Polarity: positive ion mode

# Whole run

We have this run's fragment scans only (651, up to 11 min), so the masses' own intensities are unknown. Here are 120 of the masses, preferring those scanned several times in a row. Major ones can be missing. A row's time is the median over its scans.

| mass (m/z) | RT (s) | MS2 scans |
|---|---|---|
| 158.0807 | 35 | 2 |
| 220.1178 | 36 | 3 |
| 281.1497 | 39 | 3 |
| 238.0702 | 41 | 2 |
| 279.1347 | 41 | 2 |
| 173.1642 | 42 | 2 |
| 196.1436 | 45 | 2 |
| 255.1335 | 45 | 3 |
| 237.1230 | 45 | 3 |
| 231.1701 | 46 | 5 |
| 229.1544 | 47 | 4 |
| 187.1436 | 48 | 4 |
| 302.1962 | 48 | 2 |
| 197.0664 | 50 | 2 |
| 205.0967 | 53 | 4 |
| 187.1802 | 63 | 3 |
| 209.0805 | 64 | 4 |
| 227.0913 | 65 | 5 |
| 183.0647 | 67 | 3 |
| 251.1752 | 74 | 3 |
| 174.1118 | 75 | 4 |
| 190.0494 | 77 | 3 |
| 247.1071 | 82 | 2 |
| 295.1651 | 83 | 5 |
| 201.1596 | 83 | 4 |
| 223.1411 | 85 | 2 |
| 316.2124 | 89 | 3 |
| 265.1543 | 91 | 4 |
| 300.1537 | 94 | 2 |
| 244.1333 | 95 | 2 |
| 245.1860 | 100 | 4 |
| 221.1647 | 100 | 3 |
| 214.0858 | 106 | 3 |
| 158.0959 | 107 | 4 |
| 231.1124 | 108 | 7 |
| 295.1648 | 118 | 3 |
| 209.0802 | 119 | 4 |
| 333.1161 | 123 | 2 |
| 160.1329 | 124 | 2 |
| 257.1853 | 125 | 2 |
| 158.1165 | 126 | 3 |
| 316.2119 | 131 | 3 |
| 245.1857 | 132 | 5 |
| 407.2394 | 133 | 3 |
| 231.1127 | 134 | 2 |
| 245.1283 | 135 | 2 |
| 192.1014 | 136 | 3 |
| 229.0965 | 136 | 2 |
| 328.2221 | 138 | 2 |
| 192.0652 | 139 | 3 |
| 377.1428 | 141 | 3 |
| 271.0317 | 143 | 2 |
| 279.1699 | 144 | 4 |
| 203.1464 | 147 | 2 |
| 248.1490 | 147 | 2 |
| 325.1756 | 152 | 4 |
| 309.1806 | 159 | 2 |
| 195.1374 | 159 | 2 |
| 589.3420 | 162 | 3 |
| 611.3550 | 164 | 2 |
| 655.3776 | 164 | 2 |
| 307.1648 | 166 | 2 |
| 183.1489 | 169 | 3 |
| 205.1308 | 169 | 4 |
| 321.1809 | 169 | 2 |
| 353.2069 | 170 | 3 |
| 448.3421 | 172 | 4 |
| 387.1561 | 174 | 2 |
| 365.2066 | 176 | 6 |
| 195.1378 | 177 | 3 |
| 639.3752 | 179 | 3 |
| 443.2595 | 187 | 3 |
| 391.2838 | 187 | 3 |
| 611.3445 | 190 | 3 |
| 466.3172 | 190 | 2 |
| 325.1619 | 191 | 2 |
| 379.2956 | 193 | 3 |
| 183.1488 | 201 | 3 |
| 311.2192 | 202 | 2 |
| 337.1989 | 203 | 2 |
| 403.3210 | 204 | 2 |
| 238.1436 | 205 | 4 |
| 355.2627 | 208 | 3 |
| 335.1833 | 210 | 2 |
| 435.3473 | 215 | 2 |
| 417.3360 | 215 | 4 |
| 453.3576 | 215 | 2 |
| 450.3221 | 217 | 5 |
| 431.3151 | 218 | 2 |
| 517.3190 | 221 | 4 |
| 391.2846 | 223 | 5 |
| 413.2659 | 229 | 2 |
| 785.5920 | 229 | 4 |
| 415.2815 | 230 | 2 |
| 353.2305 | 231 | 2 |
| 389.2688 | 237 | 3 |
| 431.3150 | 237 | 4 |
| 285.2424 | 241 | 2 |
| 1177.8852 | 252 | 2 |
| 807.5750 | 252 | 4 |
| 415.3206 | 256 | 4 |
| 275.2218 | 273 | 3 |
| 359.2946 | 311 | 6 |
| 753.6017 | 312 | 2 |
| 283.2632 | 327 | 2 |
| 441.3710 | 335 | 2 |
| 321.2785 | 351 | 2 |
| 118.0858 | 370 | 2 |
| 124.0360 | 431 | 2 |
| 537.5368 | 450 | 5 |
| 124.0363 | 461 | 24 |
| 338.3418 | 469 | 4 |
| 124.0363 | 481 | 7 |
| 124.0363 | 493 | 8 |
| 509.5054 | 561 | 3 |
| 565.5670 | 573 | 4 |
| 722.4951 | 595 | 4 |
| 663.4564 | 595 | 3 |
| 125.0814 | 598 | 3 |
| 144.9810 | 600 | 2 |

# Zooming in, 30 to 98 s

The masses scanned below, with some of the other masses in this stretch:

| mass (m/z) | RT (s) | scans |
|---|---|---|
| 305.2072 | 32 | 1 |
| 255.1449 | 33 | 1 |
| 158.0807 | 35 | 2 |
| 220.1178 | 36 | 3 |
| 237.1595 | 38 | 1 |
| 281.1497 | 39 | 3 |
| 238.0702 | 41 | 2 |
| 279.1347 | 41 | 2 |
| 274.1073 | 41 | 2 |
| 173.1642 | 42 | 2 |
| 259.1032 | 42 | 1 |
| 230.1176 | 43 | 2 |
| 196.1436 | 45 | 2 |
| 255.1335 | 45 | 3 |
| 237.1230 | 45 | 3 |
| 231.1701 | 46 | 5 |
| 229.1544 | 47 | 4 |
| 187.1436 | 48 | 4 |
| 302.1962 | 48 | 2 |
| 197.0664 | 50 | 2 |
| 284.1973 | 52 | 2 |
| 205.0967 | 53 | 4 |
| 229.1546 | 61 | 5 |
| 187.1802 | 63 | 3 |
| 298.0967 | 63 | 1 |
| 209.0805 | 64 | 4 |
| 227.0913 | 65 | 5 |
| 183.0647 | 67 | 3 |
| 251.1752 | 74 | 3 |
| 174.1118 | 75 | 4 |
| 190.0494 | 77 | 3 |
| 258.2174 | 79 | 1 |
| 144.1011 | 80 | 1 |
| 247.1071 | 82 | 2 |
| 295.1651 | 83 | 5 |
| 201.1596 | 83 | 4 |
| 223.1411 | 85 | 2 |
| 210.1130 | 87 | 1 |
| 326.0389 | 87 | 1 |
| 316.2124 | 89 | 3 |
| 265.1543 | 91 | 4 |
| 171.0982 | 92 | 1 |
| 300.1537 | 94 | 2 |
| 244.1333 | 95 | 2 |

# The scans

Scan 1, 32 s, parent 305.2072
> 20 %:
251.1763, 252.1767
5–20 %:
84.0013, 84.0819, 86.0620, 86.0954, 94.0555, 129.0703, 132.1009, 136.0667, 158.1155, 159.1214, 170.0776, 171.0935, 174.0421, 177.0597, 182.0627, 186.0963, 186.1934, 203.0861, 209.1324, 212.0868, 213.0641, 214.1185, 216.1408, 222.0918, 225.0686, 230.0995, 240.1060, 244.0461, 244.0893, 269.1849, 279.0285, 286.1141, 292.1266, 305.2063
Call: Precursor loses 3 H2O to 251.1763. Fragments with one fitting formula: 86.0954 C5H12N+. No formula scored well. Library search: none.

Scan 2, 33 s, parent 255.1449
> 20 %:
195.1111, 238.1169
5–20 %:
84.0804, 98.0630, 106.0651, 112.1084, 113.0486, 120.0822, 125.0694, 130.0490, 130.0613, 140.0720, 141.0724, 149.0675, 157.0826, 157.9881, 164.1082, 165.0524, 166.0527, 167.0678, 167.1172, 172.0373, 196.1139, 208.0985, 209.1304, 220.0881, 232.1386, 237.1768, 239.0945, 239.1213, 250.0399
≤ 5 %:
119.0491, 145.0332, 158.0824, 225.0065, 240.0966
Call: Tentative composition C11H19N4O3+.

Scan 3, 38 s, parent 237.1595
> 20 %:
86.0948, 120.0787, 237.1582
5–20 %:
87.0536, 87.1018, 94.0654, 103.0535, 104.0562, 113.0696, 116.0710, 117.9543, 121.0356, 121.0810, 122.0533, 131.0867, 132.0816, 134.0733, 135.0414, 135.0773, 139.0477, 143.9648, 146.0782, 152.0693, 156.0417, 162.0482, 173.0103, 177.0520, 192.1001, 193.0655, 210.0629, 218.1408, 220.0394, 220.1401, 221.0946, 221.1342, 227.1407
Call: C13H21N2O2+; most likely C13H20N2O2 as [M+H]+. No structure assigned.

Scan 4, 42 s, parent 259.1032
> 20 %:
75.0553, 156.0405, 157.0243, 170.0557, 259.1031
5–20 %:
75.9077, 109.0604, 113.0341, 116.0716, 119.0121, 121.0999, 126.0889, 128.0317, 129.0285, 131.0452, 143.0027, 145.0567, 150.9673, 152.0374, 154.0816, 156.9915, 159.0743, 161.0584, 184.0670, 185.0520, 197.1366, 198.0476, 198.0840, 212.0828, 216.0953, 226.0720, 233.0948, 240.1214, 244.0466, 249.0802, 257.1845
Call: Tentative composition C9H15N4O5+.
Peaks: m/z 259.1031 C9H15N4O5+ precursor; m/z 170.0557 C6H8N3O3+ (loss of C3H7NO2); m/z 157.0243 C5H5N2O4+ (loss of C4H10N2O); m/z 156.0405 C5H6N3O3+ (loss of C4H9NO2); m/z 154.0816 C3H12N3O4+ (loss of C6H3NO); m/z 131.0452 C4H7N2O3+ (loss of C5H8N2O2); m/z 129.0285 C4H5N2O3+ (loss of C5H10N2O2); m/z 113.0341 C4H5N2O2+ (loss of C5H10N2O3); m/z 109.0604 C2H9N2O3+ (loss of C7H6N2O2); m/z 75.0553 C2H7N2O+ (loss of C7H8N2O4)

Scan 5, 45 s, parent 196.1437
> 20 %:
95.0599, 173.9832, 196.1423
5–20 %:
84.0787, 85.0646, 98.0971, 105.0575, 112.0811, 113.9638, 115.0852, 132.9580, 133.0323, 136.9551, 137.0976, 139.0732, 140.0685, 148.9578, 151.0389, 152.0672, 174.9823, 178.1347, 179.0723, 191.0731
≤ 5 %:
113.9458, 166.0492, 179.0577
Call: Fragments with one fitting formula: 95.0599 C5H7N2+, 85.0646 C5H9O+. No formula scored well. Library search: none.

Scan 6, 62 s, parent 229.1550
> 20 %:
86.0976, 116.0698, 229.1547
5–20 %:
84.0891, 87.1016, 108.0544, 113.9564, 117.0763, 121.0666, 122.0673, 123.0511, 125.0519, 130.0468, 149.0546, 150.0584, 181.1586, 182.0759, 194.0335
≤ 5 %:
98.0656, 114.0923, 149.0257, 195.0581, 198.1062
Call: C11H21N2O3+; most likely C11H20N2O3 as [M+H]+. No structure assigned. Class: Carboxylic acids and derivatives.
Structure candidates for C11H20N2O3 [M+H]+, most likely first: 0.13 H-Ile-Pro-OH, CCC(C)C(N)C(=O)N1CCCC1C(=O)O; 0.08 Leucylproline, CC(C)CC(N)C(=O)N1CCCC1C(=O)O; 0.79 other
Peaks: m/z 229.1547 C11H21N2O3+ precursor; m/z 116.0698 C5H10NO2+ (loss of C6H11NO)

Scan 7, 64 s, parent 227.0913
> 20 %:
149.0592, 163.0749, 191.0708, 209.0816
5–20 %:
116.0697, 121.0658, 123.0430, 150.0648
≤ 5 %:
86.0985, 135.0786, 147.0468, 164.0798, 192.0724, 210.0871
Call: Tentatively 4-Hydroxy-5-(3,5-dihydroxyphenyl)valeric acid, O=C(O)CCC(O)Cc1cc(O)cc(O)c1 or a related isomer (C11H14O5, [M+H]+).
Structure candidates for C11H14O5 [M+H]+, most likely first: 0.40 4-Hydroxy-5-(3,5-dihydroxyphenyl)valeric acid, O=C(O)CCC(O)Cc1cc(O)cc(O)c1; 0.05 4-(2,4-dihydroxyphenyl)-4-hydroxypentanoic acid, CC(O)(CCC(=O)O)c1ccc(O)cc1O; 0.05 4-(3,5-dihydroxyphenyl)-4-hydroxypentanoic acid, CC(O)(CCC(=O)O)c1cc(O)cc(O)c1; 0.50 other
Peaks: m/z 191.0708 C11H11O3+ (loss of 2 H2O); m/z 163.0749 C10H11O2+ (loss of CH2O2 + H2O); m/z 149.0592 C9H9O2+ (loss of C2H6O3); m/z 123.0430 C7H7O2+ (loss of C4H8O3)

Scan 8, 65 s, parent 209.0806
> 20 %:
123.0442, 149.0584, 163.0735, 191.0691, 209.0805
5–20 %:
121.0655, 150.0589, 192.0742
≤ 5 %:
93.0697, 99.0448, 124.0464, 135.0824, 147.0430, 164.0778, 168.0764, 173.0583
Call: Comes out with scan 7, and the two masses fit one molecule, C11H14O5, as [M+H]+ there and [M+H-H2O]+ here. So this ion is probably C11H13O4+.

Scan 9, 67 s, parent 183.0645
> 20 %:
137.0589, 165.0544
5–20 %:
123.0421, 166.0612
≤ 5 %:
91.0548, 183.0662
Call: [M+H]+ of C9H10O4; best candidate, uncertain: 3,5-Dihydroxyphenylpropionoic acid, O=C(O)CCc1cc(O)cc(O)c1.
Structure candidates for C9H10O4 [M+H]+, most likely first: 0.61 3,5-Dihydroxyphenylpropionoic acid, O=C(O)CCc1cc(O)cc(O)c1; 0.39 other
Peaks: m/z 183.0662 C9H11O4+ precursor; m/z 165.0544 C9H9O3+ (loss of H2O); m/z 137.0589 C8H9O2+ (loss of CH2O2)

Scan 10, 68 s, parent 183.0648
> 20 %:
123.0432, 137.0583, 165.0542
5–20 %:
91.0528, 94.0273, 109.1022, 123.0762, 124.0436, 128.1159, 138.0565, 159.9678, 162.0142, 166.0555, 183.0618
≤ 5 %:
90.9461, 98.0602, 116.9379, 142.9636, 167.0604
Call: C9H11O4+; most likely C9H10O4 as [M+H]+. No structure assigned. This scan alone may not settle the call.
Peaks: m/z 165.0542 C9H9O3+ (loss of H2O); m/z 123.0432 C7H7O2+ (loss of C2H4O2)

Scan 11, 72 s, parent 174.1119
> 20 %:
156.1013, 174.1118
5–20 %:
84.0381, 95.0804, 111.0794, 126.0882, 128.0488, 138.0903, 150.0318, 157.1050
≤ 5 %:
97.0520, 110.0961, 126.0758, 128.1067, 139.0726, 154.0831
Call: C8H16NO3+; most likely C8H15NO3 as [M+H]+. No structure assigned. This scan alone may not settle the call.
Structure candidates for C8H15NO3 [M+H]+, most likely first: 0.28 swainsonine, OC1CN2CCCC(O)C2C1O; 0.10 8-methyl-8-azabicyclo[3.2.1]octane-3,6,7-triol, CN1C2CC(O)CC1C(O)C2O; 0.62 other
Peaks: m/z 174.1118 C8H16NO3+ precursor; m/z 156.1013 C8H14NO2+ (loss of H2O); m/z 138.0903 C8H12NO+ (loss of 2 H2O); m/z 111.0794 C7H11O+ (loss of CH5NO2)

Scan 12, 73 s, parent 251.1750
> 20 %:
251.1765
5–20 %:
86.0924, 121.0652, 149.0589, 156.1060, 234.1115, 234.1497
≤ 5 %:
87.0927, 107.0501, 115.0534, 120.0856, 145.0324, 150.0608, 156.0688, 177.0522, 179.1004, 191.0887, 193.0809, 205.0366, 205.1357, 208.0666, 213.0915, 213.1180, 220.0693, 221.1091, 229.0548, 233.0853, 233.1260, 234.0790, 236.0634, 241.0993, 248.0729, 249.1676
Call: Fragments with one fitting formula: 121.0652 C8H9O+, 115.0534 C9H7+. No formula scored well. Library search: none.

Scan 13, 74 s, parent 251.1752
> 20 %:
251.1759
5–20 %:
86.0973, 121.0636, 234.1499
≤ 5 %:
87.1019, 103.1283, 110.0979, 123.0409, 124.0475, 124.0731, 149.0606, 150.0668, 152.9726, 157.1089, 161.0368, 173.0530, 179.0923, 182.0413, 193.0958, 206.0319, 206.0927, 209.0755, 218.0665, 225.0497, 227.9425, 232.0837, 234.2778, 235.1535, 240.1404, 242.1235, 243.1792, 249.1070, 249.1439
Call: Tentative composition C14H23N2O2+.

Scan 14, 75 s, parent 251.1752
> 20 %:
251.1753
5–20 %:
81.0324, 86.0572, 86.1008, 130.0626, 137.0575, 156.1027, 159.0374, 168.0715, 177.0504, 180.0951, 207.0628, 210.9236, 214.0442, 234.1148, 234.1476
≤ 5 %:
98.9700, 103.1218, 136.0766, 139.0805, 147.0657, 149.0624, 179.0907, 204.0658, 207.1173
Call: Tentative composition C14H23N2O2+. This scan alone may not settle the call.

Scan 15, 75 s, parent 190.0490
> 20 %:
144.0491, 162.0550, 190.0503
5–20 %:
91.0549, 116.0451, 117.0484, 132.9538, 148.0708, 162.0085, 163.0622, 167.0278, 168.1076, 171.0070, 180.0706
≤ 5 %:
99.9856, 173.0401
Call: [M+H]+ of C10H7NO3; best candidate, uncertain: Kynurenic acid, O=C(O)c1cc(=O)c2ccccc2[nH]1. This scan alone may not settle the call.
Structure candidates for C10H7NO3 [M+H]+, most likely first: 0.59 Kynurenic acid, O=C(O)c1cc(=O)c2ccccc2[nH]1; 0.04 8-hydroxy-2-quinolinecarboxylic acid, O=C(O)c1ccc2cccc(O)c2n1; 0.37 other
Peaks: m/z 190.0503 C10H8NO3+ precursor; m/z 162.0550 C9H8NO2+ (loss of CO); m/z 91.0549 C7H7+ (loss of C3HNO3)

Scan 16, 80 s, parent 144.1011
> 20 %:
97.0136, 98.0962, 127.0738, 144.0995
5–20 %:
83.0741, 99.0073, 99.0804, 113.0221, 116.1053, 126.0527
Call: Precursor loses NH3 to 127.0738, CO to 116.1053, CH3NO to 99.0804, CH2O2 to 98.0962. Fragments with one fitting formula: 99.0804 C6H11O+, 98.0962 C6H12N+. No formula scored well. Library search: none.

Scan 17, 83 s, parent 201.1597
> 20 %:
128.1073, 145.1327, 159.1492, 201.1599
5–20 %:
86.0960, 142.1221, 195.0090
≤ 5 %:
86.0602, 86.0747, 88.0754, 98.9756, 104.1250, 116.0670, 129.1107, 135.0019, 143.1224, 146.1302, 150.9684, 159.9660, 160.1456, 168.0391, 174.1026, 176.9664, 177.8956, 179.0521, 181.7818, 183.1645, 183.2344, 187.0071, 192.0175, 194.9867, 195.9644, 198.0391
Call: [M+H]+ of C10H20N2O2; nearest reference CCC(=O)NCCCCCNC(C)=O, or a close isomer.
Peaks: m/z 201.1599 C10H21N2O2+ precursor; m/z 159.1492 C8H19N2O+ (loss of C2H2O); m/z 145.1327 C7H17N2O+ (loss of C3H4O); m/z 142.1221 C8H16NO+ (loss of C2H5NO); m/z 128.1073 C7H14NO+ (loss of C3H7NO); m/z 86.0960 C5H12N+ (loss of C5H9NO2); m/z 86.0602 C4H8NO+ (loss of C6H13NO)

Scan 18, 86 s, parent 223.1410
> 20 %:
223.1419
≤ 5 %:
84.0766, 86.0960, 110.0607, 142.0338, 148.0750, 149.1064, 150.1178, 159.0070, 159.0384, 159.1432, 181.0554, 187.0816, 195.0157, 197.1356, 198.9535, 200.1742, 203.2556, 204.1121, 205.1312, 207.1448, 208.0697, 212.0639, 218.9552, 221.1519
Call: Comes out with scan 17, and together they fit one molecule, C10H20N2O2, as [M+H]+ there and [M+Na]+ here. That would make the ion C10H20N2NaO2+.

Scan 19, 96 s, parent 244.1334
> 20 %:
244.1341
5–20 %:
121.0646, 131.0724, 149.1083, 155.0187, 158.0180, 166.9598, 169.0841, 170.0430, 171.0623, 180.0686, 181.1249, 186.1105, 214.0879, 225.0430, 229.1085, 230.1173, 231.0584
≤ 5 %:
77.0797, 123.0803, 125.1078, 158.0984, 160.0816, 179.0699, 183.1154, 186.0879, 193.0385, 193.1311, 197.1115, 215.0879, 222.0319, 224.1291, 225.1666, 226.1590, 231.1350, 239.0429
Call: Tentative composition C15H18NO2+.

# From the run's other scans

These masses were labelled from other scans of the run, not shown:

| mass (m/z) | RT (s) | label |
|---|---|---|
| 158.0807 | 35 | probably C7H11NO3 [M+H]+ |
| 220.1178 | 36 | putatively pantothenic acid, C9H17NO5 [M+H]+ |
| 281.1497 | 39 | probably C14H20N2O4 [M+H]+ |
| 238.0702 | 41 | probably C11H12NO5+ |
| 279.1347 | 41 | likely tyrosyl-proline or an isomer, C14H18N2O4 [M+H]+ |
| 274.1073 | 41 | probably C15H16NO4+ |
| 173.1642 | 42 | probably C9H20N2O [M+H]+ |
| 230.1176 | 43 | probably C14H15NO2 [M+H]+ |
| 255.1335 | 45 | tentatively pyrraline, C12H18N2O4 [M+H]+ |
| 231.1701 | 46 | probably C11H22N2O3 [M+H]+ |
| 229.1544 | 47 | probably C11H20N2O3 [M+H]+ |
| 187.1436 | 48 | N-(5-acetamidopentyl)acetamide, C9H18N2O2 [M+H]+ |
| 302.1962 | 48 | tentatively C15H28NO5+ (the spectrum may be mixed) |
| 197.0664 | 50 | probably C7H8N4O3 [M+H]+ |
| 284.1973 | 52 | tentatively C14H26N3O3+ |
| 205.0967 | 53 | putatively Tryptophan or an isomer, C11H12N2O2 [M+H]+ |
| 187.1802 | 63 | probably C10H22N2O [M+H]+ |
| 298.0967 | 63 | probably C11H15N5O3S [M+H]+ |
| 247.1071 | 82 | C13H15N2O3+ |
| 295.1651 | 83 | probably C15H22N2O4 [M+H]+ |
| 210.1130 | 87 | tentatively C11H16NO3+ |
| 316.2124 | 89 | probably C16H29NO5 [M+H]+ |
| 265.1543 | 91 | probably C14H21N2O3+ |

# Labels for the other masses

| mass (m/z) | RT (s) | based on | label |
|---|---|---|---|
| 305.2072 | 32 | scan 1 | unassigned |
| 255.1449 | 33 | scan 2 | tentatively C11H19N4O3+ |
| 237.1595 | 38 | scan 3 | probably C13H20N2O2 [M+H]+ |
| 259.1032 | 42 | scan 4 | tentatively C9H15N4O5+ |
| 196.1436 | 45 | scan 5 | unassigned |
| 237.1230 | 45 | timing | probably [M+H-H2O]+ of the molecule that gives 255.1335 (tentatively pyrraline) |
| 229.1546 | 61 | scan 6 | probably C11H20N2O3 [M+H]+ |
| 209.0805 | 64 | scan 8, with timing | probably [M+H-H2O]+ of the molecule that gives 227.0913 (C11H14O5) |
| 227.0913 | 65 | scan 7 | tentatively 4-Hydroxy-5-(3,5-dihydroxyphenyl)valeric acid or an isomer, C11H14O5 [M+H]+ |
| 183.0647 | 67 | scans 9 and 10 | tentatively 3,5-Dihydroxyphenylpropionoic acid, C9H10O4 [M+H]+ |
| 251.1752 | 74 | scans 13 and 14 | tentatively C14H23N2O2+ |
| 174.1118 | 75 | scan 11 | probably C8H15NO3 [M+H]+ |
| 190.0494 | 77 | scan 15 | tentatively Kynurenic acid, C10H7NO3 [M+H]+ |
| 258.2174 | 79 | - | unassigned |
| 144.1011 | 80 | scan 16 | unassigned |
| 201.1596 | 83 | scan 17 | tentatively CCC(=O)NCCCCCNC(C)=O or an isomer, C10H20N2O2 [M+H]+ |
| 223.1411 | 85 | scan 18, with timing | probably [M+Na]+ of the molecule that gives 201.1596 (tentatively CCC(=O)NCCCCCNC(C)=O or an isomer) |
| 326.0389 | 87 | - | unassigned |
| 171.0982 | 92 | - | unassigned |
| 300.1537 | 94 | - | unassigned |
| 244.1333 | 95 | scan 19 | tentatively C15H18NO2+ |

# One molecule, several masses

- At 45 s, 2 masses probably come from one molecule, tentatively pyrraline (C12H18N2O4): 255.1335 [M+H]+ and 237.1230 [M+H-H2O]+.
- At 65 s, 2 masses probably come from one molecule, tentatively 4-Hydroxy-5-(3,5-dihydroxyphenyl)valeric acid or an isomer (C11H14O5): 227.0913 [M+H]+ and 209.0805 [M+H-H2O]+.
- At 83 s, 2 masses probably come from one molecule, tentatively CCC(=O)NCCCCCNC(C)=O or an isomer (C10H20N2O2): 201.1596 [M+H]+ and 223.1411 [M+Na]+.